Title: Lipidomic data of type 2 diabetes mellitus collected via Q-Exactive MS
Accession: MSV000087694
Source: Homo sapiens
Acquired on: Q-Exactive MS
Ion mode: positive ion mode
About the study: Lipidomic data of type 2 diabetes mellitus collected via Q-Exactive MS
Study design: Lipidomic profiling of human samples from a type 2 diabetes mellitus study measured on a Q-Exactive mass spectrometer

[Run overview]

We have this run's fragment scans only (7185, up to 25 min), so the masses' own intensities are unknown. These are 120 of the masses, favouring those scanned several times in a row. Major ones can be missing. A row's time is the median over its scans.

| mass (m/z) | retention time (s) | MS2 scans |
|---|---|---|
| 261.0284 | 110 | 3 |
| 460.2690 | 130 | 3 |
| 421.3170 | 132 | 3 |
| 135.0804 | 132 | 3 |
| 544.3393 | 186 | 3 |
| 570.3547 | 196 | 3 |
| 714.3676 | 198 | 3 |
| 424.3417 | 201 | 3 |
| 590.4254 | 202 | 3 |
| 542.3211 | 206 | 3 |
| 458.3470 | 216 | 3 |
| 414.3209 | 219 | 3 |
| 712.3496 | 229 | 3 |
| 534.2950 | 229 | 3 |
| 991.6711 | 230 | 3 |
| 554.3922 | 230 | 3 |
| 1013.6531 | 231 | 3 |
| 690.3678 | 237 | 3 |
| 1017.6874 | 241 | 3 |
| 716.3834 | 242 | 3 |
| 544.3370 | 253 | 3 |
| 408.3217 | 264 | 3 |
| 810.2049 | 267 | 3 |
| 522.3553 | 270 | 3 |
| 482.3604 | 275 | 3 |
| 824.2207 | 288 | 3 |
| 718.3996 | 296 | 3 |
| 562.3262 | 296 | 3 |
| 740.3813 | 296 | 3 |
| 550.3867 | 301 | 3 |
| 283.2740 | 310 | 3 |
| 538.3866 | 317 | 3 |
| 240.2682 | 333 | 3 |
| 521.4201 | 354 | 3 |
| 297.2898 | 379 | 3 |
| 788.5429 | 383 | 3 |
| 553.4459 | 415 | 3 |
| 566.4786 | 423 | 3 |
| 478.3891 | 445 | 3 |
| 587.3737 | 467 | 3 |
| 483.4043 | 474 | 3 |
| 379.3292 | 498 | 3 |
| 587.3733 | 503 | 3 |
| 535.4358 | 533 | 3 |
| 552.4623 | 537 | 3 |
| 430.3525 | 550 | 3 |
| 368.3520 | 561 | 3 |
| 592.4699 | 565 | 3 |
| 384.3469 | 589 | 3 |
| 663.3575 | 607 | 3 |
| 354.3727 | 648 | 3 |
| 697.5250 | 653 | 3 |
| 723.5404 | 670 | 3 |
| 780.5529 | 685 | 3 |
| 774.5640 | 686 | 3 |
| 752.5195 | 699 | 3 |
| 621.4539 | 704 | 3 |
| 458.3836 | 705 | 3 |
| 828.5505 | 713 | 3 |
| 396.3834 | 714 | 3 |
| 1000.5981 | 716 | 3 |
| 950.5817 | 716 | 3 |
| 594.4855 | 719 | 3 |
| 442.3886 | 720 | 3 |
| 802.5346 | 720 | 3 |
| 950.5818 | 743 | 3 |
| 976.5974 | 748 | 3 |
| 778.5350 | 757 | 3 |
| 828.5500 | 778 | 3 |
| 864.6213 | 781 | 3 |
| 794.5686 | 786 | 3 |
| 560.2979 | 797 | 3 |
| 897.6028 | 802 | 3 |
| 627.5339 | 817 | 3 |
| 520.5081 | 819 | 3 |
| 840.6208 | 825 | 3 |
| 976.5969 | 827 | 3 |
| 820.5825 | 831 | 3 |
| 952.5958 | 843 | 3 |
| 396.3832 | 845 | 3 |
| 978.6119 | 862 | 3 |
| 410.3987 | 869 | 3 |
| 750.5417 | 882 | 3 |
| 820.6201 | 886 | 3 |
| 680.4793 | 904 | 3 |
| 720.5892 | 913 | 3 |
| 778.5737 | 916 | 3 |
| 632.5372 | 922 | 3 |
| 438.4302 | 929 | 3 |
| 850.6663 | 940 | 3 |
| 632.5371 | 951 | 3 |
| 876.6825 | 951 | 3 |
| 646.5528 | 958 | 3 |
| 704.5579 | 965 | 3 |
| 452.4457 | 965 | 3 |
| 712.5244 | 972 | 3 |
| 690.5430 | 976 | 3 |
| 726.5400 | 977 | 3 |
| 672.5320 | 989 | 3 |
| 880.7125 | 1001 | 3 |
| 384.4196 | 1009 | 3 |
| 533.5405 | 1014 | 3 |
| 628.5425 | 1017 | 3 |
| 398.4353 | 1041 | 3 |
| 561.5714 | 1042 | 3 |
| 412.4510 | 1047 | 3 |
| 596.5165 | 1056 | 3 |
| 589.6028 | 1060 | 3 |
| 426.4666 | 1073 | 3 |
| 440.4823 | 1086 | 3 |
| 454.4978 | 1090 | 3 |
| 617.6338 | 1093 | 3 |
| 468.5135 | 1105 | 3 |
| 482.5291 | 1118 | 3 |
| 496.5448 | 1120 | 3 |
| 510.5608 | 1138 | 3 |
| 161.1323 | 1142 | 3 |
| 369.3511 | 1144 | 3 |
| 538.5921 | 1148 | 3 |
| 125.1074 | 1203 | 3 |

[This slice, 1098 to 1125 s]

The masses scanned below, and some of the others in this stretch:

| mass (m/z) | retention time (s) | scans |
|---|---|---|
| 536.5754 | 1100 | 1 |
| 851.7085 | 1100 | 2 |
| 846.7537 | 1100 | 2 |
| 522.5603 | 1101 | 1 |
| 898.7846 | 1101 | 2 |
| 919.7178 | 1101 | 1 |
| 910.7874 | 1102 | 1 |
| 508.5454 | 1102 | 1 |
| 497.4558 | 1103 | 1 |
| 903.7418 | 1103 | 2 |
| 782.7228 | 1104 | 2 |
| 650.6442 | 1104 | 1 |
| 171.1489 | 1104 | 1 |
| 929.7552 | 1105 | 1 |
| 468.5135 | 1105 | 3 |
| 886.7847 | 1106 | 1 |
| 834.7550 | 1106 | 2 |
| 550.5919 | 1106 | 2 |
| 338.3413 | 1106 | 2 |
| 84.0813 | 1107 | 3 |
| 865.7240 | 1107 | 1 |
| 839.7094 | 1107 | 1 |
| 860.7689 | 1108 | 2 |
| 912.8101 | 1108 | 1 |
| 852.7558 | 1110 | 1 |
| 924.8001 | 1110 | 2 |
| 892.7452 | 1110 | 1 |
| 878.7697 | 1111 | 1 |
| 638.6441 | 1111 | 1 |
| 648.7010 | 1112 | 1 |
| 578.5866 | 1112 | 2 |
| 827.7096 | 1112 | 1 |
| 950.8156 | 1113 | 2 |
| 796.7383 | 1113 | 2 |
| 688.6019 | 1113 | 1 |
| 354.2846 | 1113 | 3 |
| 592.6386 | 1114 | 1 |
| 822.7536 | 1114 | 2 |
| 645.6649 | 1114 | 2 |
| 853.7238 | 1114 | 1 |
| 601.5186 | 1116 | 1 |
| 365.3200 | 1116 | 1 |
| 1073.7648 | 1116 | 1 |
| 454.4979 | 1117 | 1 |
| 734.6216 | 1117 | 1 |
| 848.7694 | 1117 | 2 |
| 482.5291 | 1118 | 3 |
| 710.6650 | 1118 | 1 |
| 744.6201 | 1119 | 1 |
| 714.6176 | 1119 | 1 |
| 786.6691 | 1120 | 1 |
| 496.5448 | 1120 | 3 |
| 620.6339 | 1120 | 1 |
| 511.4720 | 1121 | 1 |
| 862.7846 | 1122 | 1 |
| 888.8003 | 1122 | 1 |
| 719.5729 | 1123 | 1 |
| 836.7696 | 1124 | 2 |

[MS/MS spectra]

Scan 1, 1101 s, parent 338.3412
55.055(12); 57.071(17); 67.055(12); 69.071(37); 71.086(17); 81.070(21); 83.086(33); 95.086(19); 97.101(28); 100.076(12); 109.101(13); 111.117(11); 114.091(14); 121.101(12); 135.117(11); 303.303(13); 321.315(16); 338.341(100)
C22H43NO, seen as [M+H]+: FA 22:1 amide. Double-bond position and branching are not determined. Belongs to fatty acid amide.
Peaks:
- m/z 338.341 C22H44NO+ precursor
- m/z 321.315 C22H41O+ (loss of NH3)
- m/z 135.117 C10H15+
- m/z 121.101 C9H13+
- m/z 114.091 C6H12NO+
- m/z 111.117 C8H15+
- m/z 109.101 C8H13+
- m/z 100.076 C5H10NO+
- m/z 97.101 C7H13+
- m/z 95.086 C7H11+
- m/z 83.086 C6H11+
- m/z 81.070 C6H9+
- m/z 71.086 C5H11+
- m/z 69.071 C5H9+
- m/z 67.055 C5H7+
- m/z 57.071 C4H9+
- m/z 55.055 C4H7+

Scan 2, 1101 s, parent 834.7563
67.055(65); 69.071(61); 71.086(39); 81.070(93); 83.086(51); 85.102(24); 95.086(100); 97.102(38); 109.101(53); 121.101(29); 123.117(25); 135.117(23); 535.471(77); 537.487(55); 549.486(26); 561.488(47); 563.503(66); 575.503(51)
Lipid: TG 49:2 (C52H96O6, [M+NH4]+). Only the total of carbons and double bonds is known.
Peaks:
- m/z 563.503 C36H67O4+
- m/z 561.488 C36H65O4+
- m/z 135.117 C10H15+
- m/z 123.117 C9H15+
- m/z 121.101 C9H13+
- m/z 109.101 C8H13+
- m/z 97.102 C7H13+
- m/z 95.086 C7H11+
- m/z 85.102 C6H13+
- m/z 83.086 C6H11+
- m/z 81.070 C6H9+
- m/z 71.086 C5H11+
- m/z 69.071 C5H9+
- m/z 67.055 C5H7+

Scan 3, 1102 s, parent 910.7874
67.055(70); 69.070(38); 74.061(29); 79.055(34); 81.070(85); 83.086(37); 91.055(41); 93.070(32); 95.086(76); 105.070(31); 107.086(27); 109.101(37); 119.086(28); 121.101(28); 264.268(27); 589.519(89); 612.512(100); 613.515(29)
The ion is C58H104NO6+.
Peaks:
- m/z 612.512 C40H68O4+•
- m/z 589.519 C38H69O4+
- m/z 264.268 C18H34N+
- m/z 121.101 C9H13+
- m/z 119.086 C9H11+
- m/z 109.101 C8H13+
- m/z 107.086 C8H11+
- m/z 105.070 C8H9+
- m/z 95.086 C7H11+
- m/z 93.070 C7H9+
- m/z 91.055 C7H7+
- m/z 83.086 C6H11+
- m/z 81.070 C6H9+
- m/z 79.055 C6H7+
- m/z 69.070 C5H9+
- m/z 67.055 C5H7+

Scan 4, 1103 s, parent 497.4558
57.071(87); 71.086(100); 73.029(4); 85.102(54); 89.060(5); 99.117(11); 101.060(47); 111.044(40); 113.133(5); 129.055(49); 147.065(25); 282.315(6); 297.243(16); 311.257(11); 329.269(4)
The ion is C31H61O4+. Class: Fatty Acyls.
Peaks:
- m/z 329.269 C19H37O4+
- m/z 297.243 C18H33O3+
- m/z 147.065 C6H11O4+
- m/z 129.055 C6H9O3+
- m/z 113.133 C8H17+
- m/z 111.044 C6H7O2+
- m/z 101.060 C5H9O2+
- m/z 99.117 C7H15+
- m/z 85.102 C6H13+
- m/z 73.029 C3H5O2+
- m/z 71.086 C5H11+
- m/z 57.071 C4H9+

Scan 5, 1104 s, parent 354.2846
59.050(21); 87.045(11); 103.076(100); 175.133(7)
C17H40NO6+; most likely C17H36O6 as [M+NH4]+. No structure assigned. Class: Organooxygen compounds.
Peaks:
- m/z 175.133 C9H19O3+
- m/z 103.076 C5H11O2+
- m/z 87.045 C4H7O2+
- m/z 59.050 C3H7O+
Structure candidates for C17H36O6 [M+NH4]+, most likely first:
- CCCCOCCOCCOCOCCOCCOCCCC, p=42%
- other, p=58%

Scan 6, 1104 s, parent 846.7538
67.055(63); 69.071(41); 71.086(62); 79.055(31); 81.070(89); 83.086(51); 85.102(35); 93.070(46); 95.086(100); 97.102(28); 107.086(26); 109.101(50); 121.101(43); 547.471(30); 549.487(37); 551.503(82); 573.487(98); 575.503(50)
Level 3: TG 50:3 | C53H96O6 | [M+NH4]+.
Peaks:
- m/z 575.503 C37H67O4+
- m/z 121.101 C9H13+
- m/z 109.101 C8H13+
- m/z 107.086 C8H11+
- m/z 97.102 C7H13+
- m/z 95.086 C7H11+
- m/z 93.070 C7H9+
- m/z 85.102 C6H13+
- m/z 83.086 C6H11+
- m/z 81.070 C6H9+
- m/z 79.055 C6H7+
- m/z 71.086 C5H11+
- m/z 69.071 C5H9+
- m/z 67.055 C5H7+

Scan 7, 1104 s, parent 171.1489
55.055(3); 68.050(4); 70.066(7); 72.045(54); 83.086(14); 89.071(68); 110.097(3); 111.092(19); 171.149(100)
C9H19N2O+; most likely C9H18N2O as [M+H]+. No structure assigned.
Peaks:
- m/z 171.149 C9H19N2O+ precursor
- m/z 111.092 C6H11N2+ (loss of C3H8O)
- m/z 110.097 C7H12N+ (loss of C2H7NO)
- m/z 89.071 C3H9N2O+ (loss of C6H10)
- m/z 83.086 C6H11+ (loss of C3H8N2O)
- m/z 72.045 C3H6NO+ (loss of C6H13N)
- m/z 70.066 C4H8N+
- m/z 68.050 C4H6N+
- m/z 55.055 C4H7+
Structure candidates for C9H18N2O [M+H]+, most likely first:
- 3-Cyclohexyl-1,1-dimethylurea, CN(C)C(=O)NC1CCCCC1, p=28%
- other, p=72%

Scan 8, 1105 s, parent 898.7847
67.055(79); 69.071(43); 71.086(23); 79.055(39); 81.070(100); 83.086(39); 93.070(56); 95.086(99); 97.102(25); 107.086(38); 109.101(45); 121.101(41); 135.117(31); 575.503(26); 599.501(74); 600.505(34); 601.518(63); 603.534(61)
Lipid: TG 54:5 (C57H100O6, [M+NH4]+). Only the total of carbons and double bonds is known.
Peaks:
- m/z 135.117 C10H15+
- m/z 121.101 C9H13+
- m/z 109.101 C8H13+
- m/z 107.086 C8H11+
- m/z 97.102 C7H13+
- m/z 95.086 C7H11+
- m/z 93.070 C7H9+
- m/z 83.086 C6H11+
- m/z 81.070 C6H9+
- m/z 79.055 C6H7+
- m/z 71.086 C5H11+
- m/z 69.071 C5H9+
- m/z 67.055 C5H7+

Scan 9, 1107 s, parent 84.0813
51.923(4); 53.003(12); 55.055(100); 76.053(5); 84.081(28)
The ion is C5H10N+.
Peaks:
- m/z 84.081 C5H10N+ precursor
- m/z 55.055 C4H7+ (loss of CH3N)

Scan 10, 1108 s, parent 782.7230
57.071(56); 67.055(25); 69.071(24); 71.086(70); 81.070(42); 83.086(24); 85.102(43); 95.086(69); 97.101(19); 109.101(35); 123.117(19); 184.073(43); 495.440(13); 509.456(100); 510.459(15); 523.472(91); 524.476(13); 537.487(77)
Lipid: TG 45:0 (C48H92O6, [M+NH4]+).
Peaks:
- m/z 523.472 C33H63O4+
- m/z 509.456 C32H61O4+
- m/z 495.440 C31H59O4+
- m/z 123.117 C9H15+
- m/z 109.101 C8H13+
- m/z 97.101 C7H13+
- m/z 95.086 C7H11+
- m/z 85.102 C6H13+
- m/z 83.086 C6H11+
- m/z 81.070 C6H9+
- m/z 71.086 C5H11+
- m/z 69.071 C5H9+
- m/z 67.055 C5H7+
- m/z 57.071 C4H9+

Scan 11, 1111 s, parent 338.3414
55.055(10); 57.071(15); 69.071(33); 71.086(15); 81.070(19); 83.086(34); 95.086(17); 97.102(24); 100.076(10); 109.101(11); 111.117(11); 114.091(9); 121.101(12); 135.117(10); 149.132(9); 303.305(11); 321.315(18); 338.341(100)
Lipid FA 22:1 amide (C22H43NO, [M+H]+), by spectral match.
Peaks:
- m/z 338.341 C22H44NO+ precursor
- m/z 321.315 C22H41O+ (loss of NH3)
- m/z 303.305 C22H39+ (loss of H2O + NH3)
- m/z 149.132 C11H17+
- m/z 135.117 C10H15+
- m/z 121.101 C9H13+
- m/z 114.091 C6H12NO+
- m/z 111.117 C8H15+
- m/z 109.101 C8H13+
- m/z 100.076 C5H10NO+
- m/z 97.102 C7H13+
- m/z 95.086 C7H11+
- m/z 83.086 C6H11+
- m/z 81.070 C6H9+
- m/z 71.086 C5H11+
- m/z 69.071 C5H9+
- m/z 57.071 C4H9+
- m/z 55.055 C4H7+

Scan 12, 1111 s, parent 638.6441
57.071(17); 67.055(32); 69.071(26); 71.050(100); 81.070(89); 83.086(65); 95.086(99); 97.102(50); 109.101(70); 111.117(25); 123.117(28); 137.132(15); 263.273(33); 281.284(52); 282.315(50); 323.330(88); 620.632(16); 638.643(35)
Best formula C41H83NO3 as [M+H]+; not identified further.
Peaks:
- m/z 638.643 C41H84NO3+ precursor
- m/z 281.284 C19H37O+
- m/z 137.132 C10H17+
- m/z 123.117 C9H15+
- m/z 111.117 C8H15+
- m/z 109.101 C8H13+
- m/z 97.102 C7H13+
- m/z 95.086 C7H11+
- m/z 83.086 C6H11+
- m/z 81.070 C6H9+
- m/z 71.050 C4H7O+
- m/z 69.071 C5H9+
- m/z 67.055 C5H7+
- m/z 57.071 C4H9+

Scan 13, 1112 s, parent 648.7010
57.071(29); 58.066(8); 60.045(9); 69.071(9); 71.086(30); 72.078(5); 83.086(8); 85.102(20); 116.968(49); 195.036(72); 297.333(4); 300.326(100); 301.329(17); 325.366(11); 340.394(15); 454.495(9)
Best ion formula, uncertain: C44H90NO+.

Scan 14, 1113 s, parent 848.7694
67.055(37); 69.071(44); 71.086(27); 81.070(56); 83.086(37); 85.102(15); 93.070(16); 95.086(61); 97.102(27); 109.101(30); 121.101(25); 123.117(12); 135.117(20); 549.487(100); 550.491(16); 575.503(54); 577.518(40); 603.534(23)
Level 3: TG 50:2 | C53H98O6 | [M+NH4]+.
Peaks:
- m/z 135.117 C10H15+
- m/z 123.117 C9H15+
- m/z 121.101 C9H13+
- m/z 109.101 C8H13+
- m/z 97.102 C7H13+
- m/z 95.086 C7H11+
- m/z 93.070 C7H9+
- m/z 85.102 C6H13+
- m/z 83.086 C6H11+
- m/z 81.070 C6H9+
- m/z 71.086 C5H11+
- m/z 69.071 C5H9+
- m/z 67.055 C5H7+

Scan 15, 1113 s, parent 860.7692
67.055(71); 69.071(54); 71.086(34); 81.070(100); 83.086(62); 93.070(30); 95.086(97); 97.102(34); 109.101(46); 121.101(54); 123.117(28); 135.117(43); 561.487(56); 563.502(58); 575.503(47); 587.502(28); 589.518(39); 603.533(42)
triacylglycerol; TG 51:3; C54H98O6; [M+NH4]+.
Peaks:
- m/z 575.503 C37H67O4+
- m/z 561.487 C36H65O4+
- m/z 135.117 C10H15+
- m/z 123.117 C9H15+
- m/z 121.101 C9H13+
- m/z 109.101 C8H13+
- m/z 97.102 C7H13+
- m/z 95.086 C7H11+
- m/z 93.070 C7H9+
- m/z 83.086 C6H11+
- m/z 81.070 C6H9+
- m/z 71.086 C5H11+
- m/z 69.071 C5H9+
- m/z 67.055 C5H7+

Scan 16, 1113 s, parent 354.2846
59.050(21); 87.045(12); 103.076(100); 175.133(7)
C17H40NO6+; most likely C17H36O6 as [M+NH4]+. No structure assigned. Class: Organooxygen compounds.
Peaks:
- m/z 175.133 C9H19O3+
- m/z 103.076 C5H11O2+
- m/z 87.045 C4H7O2+
- m/z 59.050 C3H7O+
Structure candidates for C17H36O6 [M+NH4]+, most likely first:
- CCCCOCCOCCOCOCCOCCOCCCC, p=42%
- other, p=58%

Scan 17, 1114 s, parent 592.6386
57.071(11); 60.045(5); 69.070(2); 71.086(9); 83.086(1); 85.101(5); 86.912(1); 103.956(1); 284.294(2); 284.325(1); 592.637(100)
The ion is C40H82NO+.
Peaks:
- m/z 592.637 C40H82NO+ precursor
- m/z 85.101 C6H13+
- m/z 83.086 C6H11+
- m/z 71.086 C5H11+
- m/z 69.070 C5H9+
- m/z 60.045 C2H6NO+
- m/z 57.071 C4H9+

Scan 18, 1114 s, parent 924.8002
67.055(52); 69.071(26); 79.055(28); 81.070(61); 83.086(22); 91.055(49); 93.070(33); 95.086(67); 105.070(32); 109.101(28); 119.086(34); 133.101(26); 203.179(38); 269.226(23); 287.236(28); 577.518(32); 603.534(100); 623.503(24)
Level 3: TG 56:6 | C59H102O6 | [M+NH4]+.
Peaks:
- m/z 203.179 C15H23+
- m/z 133.101 C10H13+
- m/z 119.086 C9H11+
- m/z 109.101 C8H13+
- m/z 105.070 C8H9+
- m/z 95.086 C7H11+
- m/z 93.070 C7H9+
- m/z 91.055 C7H7+
- m/z 83.086 C6H11+
- m/z 81.070 C6H9+
- m/z 79.055 C6H7+
- m/z 69.071 C5H9+
- m/z 67.055 C5H7+

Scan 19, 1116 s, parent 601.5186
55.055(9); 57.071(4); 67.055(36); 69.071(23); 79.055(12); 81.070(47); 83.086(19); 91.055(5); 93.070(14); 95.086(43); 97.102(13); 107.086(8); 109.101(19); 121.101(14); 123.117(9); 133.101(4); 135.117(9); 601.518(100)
C39H69O4+; most likely C39H70O5 as [M+H-H2O]+. No structure assigned. Class: Glycerolipids.
Peaks:
- m/z 601.518 C39H69O4+ precursor
- m/z 135.117 C10H15+
- m/z 133.101 C10H13+
- m/z 123.117 C9H15+
- m/z 121.101 C9H13+
- m/z 109.101 C8H13+
- m/z 107.086 C8H11+
- m/z 97.102 C7H13+
- m/z 95.086 C7H11+
- m/z 93.070 C7H9+
- m/z 91.055 C7H7+
- m/z 83.086 C6H11+
- m/z 81.070 C6H9+
- m/z 79.055 C6H7+
- m/z 69.071 C5H9+
- m/z 67.055 C5H7+
- m/z 57.071 C4H9+
- m/z 55.055 C4H7+

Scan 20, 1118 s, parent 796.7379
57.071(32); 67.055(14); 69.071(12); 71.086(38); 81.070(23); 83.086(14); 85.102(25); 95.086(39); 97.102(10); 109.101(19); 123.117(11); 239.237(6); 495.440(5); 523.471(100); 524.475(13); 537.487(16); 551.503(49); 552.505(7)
Lipid: TG 46:0 (C49H94O6, [M+NH4]+).
Peaks:
- m/z 495.440 C31H59O4+
- m/z 239.237 C16H31O+
- m/z 123.117 C9H15+
- m/z 109.101 C8H13+
- m/z 97.102 C7H13+
- m/z 95.086 C7H11+
- m/z 85.102 C6H13+
- m/z 83.086 C6H11+
- m/z 81.070 C6H9+
- m/z 71.086 C5H11+
- m/z 69.071 C5H9+
- m/z 67.055 C5H7+
- m/z 57.071 C4H9+

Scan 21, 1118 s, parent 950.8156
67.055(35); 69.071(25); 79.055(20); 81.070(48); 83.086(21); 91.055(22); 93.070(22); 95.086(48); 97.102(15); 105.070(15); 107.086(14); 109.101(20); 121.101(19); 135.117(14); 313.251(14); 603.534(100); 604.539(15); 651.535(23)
Lipid: TG 58:7 (C61H104O6, [M+NH4]+).
Peaks:
- m/z 651.535 C43H71O4+
- m/z 135.117 C10H15+
- m/z 121.101 C9H13+
- m/z 109.101 C8H13+
- m/z 107.086 C8H11+
- m/z 105.070 C8H9+
- m/z 97.102 C7H13+
- m/z 95.086 C7H11+
- m/z 93.070 C7H9+
- m/z 91.055 C7H7+
- m/z 83.086 C6H11+
- m/z 81.070 C6H9+
- m/z 79.055 C6H7+
- m/z 69.071 C5H9+
- m/z 67.055 C5H7+

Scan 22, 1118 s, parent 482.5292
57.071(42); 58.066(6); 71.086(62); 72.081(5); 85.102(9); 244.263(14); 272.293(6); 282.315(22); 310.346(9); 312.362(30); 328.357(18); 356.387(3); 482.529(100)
The ion is C32H68NO+.
Peaks:
- m/z 482.529 C32H68NO+ precursor
- m/z 282.315 C19H40N+
- m/z 85.102 C6H13+
- m/z 72.081 C4H10N+
- m/z 71.086 C5H11+
- m/z 58.066 C3H8N+
- m/z 57.071 C4H9+

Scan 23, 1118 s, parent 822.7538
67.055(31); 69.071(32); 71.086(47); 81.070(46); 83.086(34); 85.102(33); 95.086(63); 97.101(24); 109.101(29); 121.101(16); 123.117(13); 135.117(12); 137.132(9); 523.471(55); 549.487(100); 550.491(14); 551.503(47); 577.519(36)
[M+NH4]+ of TG 48:1, C51H96O6 (rule-based lipid annotation). Sum composition; the individual chains are not resolved.
Peaks:
- m/z 577.519 C37H69O4+
- m/z 551.503 C35H67O4+
- m/z 549.487 C35H65O4+
- m/z 137.132 C10H17+
- m/z 135.117 C10H15+
- m/z 123.117 C9H15+
- m/z 121.101 C9H13+
- m/z 109.101 C8H13+
- m/z 97.101 C7H13+
- m/z 95.086 C7H11+
- m/z 85.102 C6H13+
- m/z 83.086 C6H11+
- m/z 81.070 C6H9+
- m/z 71.086 C5H11+
- m/z 69.071 C5H9+
- m/z 67.055 C5H7+

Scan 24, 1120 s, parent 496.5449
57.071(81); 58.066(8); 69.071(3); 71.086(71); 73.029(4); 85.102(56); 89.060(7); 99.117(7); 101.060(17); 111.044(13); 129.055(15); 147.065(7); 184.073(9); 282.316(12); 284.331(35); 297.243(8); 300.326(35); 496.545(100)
The ion is C33H70NO+.
Peaks:
- m/z 496.545 C33H70NO+ precursor
- m/z 284.331 C19H42N+
- m/z 282.316 C19H40N+
- m/z 99.117 C7H15+
- m/z 85.102 C6H13+
- m/z 71.086 C5H11+
- m/z 69.071 C5H9+
- m/z 58.066 C3H8N+
- m/z 57.071 C4H9+

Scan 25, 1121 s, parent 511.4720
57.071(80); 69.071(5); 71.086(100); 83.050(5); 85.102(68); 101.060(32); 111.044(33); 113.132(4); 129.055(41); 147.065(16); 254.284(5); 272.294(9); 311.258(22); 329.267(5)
The ion is C32H63O4+. Class: Fatty Acyls.
Peaks:
- m/z 311.258 C19H35O3+
- m/z 147.065 C6H11O4+
- m/z 129.055 C6H9O3+
- m/z 113.132 C8H17+
- m/z 111.044 C6H7O2+
- m/z 101.060 C5H9O2+
- m/z 85.102 C6H13+
- m/z 83.050 C5H7O+
- m/z 71.086 C5H11+
- m/z 69.071 C5H9+
- m/z 57.071 C4H9+

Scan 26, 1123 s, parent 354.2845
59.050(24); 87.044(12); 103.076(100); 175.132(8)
C17H40NO6+; most likely C17H36O6 as [M+NH4]+. No structure assigned. Class: Organooxygen compounds.
Peaks:
- m/z 175.132 C9H19O3+
- m/z 103.076 C5H11O2+
- m/z 87.044 C4H7O2+
- m/z 59.050 C3H7O+
Structure candidates for C17H36O6 [M+NH4]+, most likely first:
- CCCCOCCOCCOCOCCOCCOCCCC, p=42%
- other, p=58%

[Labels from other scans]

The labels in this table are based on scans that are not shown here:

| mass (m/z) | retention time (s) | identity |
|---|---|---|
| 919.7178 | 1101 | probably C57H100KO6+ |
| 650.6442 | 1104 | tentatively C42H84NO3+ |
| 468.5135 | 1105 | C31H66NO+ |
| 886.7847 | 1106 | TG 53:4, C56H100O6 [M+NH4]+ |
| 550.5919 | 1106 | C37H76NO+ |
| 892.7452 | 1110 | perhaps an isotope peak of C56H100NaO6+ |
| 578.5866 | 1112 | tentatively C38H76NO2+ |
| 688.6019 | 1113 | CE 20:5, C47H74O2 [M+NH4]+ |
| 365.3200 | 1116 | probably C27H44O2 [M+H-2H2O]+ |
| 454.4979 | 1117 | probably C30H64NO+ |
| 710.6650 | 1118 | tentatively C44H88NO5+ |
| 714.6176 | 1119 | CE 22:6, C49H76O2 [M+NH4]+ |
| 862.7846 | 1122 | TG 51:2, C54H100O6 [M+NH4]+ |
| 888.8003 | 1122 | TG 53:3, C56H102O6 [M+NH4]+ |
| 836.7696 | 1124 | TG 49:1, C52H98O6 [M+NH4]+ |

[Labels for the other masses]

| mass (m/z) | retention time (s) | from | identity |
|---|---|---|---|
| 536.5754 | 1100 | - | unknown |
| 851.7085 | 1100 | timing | probably [M+Na]+ of the molecule that gives 846.7537 (TG 50:3) |
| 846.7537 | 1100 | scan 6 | TG 50:3, C53H96O6 [M+NH4]+ |
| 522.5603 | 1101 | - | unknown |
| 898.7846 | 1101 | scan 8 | TG 54:5, C57H100O6 [M+NH4]+ |
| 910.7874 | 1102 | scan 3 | C58H104NO6+ |
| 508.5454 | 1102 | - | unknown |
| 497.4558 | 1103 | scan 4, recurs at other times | C31H61O4+ (perhaps background, or a peak's tail) |
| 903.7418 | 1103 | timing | probably [M+Na]+ of the molecule that gives 898.7846 (TG 54:5) |
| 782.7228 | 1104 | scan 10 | TG 45:0, C48H92O6 [M+NH4]+ |
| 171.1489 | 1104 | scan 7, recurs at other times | probably C9H18N2O [M+H]+ (perhaps background, or a peak's tail) |
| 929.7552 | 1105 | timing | probably [M+Na]+ of the molecule that gives 924.8001 (TG 56:6) |
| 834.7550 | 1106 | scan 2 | TG 49:2, C52H96O6 [M+NH4]+ |
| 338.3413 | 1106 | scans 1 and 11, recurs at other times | putatively FA 22:1 amide, C22H43NO [M+H]+, usually a lab contaminant (perhaps background, or a peak's tail) |
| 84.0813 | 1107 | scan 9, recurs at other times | C5H10N+ (perhaps background, or a peak's tail) |
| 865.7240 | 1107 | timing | probably [M+Na]+ of the molecule that gives 860.7689 (TG 51:3) |
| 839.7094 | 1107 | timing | probably [M+Na]+ of the molecule that gives 834.7550 (TG 49:2) |
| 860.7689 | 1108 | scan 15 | TG 51:3, C54H98O6 [M+NH4]+ |
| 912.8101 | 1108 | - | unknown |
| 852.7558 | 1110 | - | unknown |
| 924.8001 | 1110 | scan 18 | TG 56:6, C59H102O6 [M+NH4]+ |
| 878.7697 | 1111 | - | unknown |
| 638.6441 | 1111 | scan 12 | probably C41H83NO3 [M+H]+ |
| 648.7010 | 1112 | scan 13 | tentatively C44H90NO+ |
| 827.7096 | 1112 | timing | probably [M+Na]+ of the molecule that gives 822.7536 (TG 48:1) |
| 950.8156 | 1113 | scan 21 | TG 58:7, C61H104O6 [M+NH4]+ |
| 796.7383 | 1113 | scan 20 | TG 46:0, C49H94O6 [M+NH4]+ |
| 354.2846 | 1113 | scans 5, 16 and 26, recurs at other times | probably C17H36O6 [M+NH4]+ (perhaps background, or a peak's tail) |
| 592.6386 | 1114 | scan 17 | C40H82NO+ |
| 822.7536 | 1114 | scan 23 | TG 48:1, C51H96O6 [M+NH4]+ |
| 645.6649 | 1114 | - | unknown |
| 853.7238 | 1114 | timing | probably [M+Na]+ of the molecule that gives 848.7694 (TG 50:2) |
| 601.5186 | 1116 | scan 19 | probably C39H70O5 [M+H-H2O]+ |
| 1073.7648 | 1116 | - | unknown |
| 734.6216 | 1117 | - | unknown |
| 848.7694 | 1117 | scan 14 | TG 50:2, C53H98O6 [M+NH4]+ |
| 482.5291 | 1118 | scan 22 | C32H68NO+ |
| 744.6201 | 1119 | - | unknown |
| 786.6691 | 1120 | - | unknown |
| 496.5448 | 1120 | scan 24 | C33H70NO+ |
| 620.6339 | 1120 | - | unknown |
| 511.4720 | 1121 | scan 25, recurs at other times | C32H63O4+ (perhaps background, or a peak's tail) |
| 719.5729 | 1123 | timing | probably [M+Na]+ of the molecule that gives 714.6176 (CE 22:6) |

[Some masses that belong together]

- At 1100 s, 2 masses probably come from one molecule, TG 50:3 (C53H96O6): 846.7537 [M+NH4]+ and 851.7085 [M+Na]+.
- At 1101 s, 2 masses probably come from one molecule, TG 54:5 (C57H100O6): 898.7846 [M+NH4]+ and 903.7418 [M+Na]+.
- At 1106 s, 2 masses probably come from one molecule, TG 49:2 (C52H96O6): 834.7550 [M+NH4]+ and 839.7094 [M+Na]+.
- At 1108 s, 2 masses probably come from one molecule, TG 51:3 (C54H98O6): 860.7689 [M+NH4]+ and 865.7240 [M+Na]+.
- At 1110 s, 2 masses probably come from one molecule, TG 56:6 (C59H102O6): 924.8001 [M+NH4]+ and 929.7552 [M+Na]+.
- At 1114 s, 2 masses probably come from one molecule, TG 48:1 (C51H96O6): 822.7536 [M+NH4]+ and 827.7096 [M+Na]+.
- At 1117 s, 2 masses probably come from one molecule, TG 50:2 (C53H98O6): 848.7694 [M+NH4]+ and 853.7238 [M+Na]+.
- At 1119 s, 2 masses probably come from one molecule, CE 22:6 (C49H76O2): 714.6176 [M+NH4]+ and 719.5729 [M+Na]+.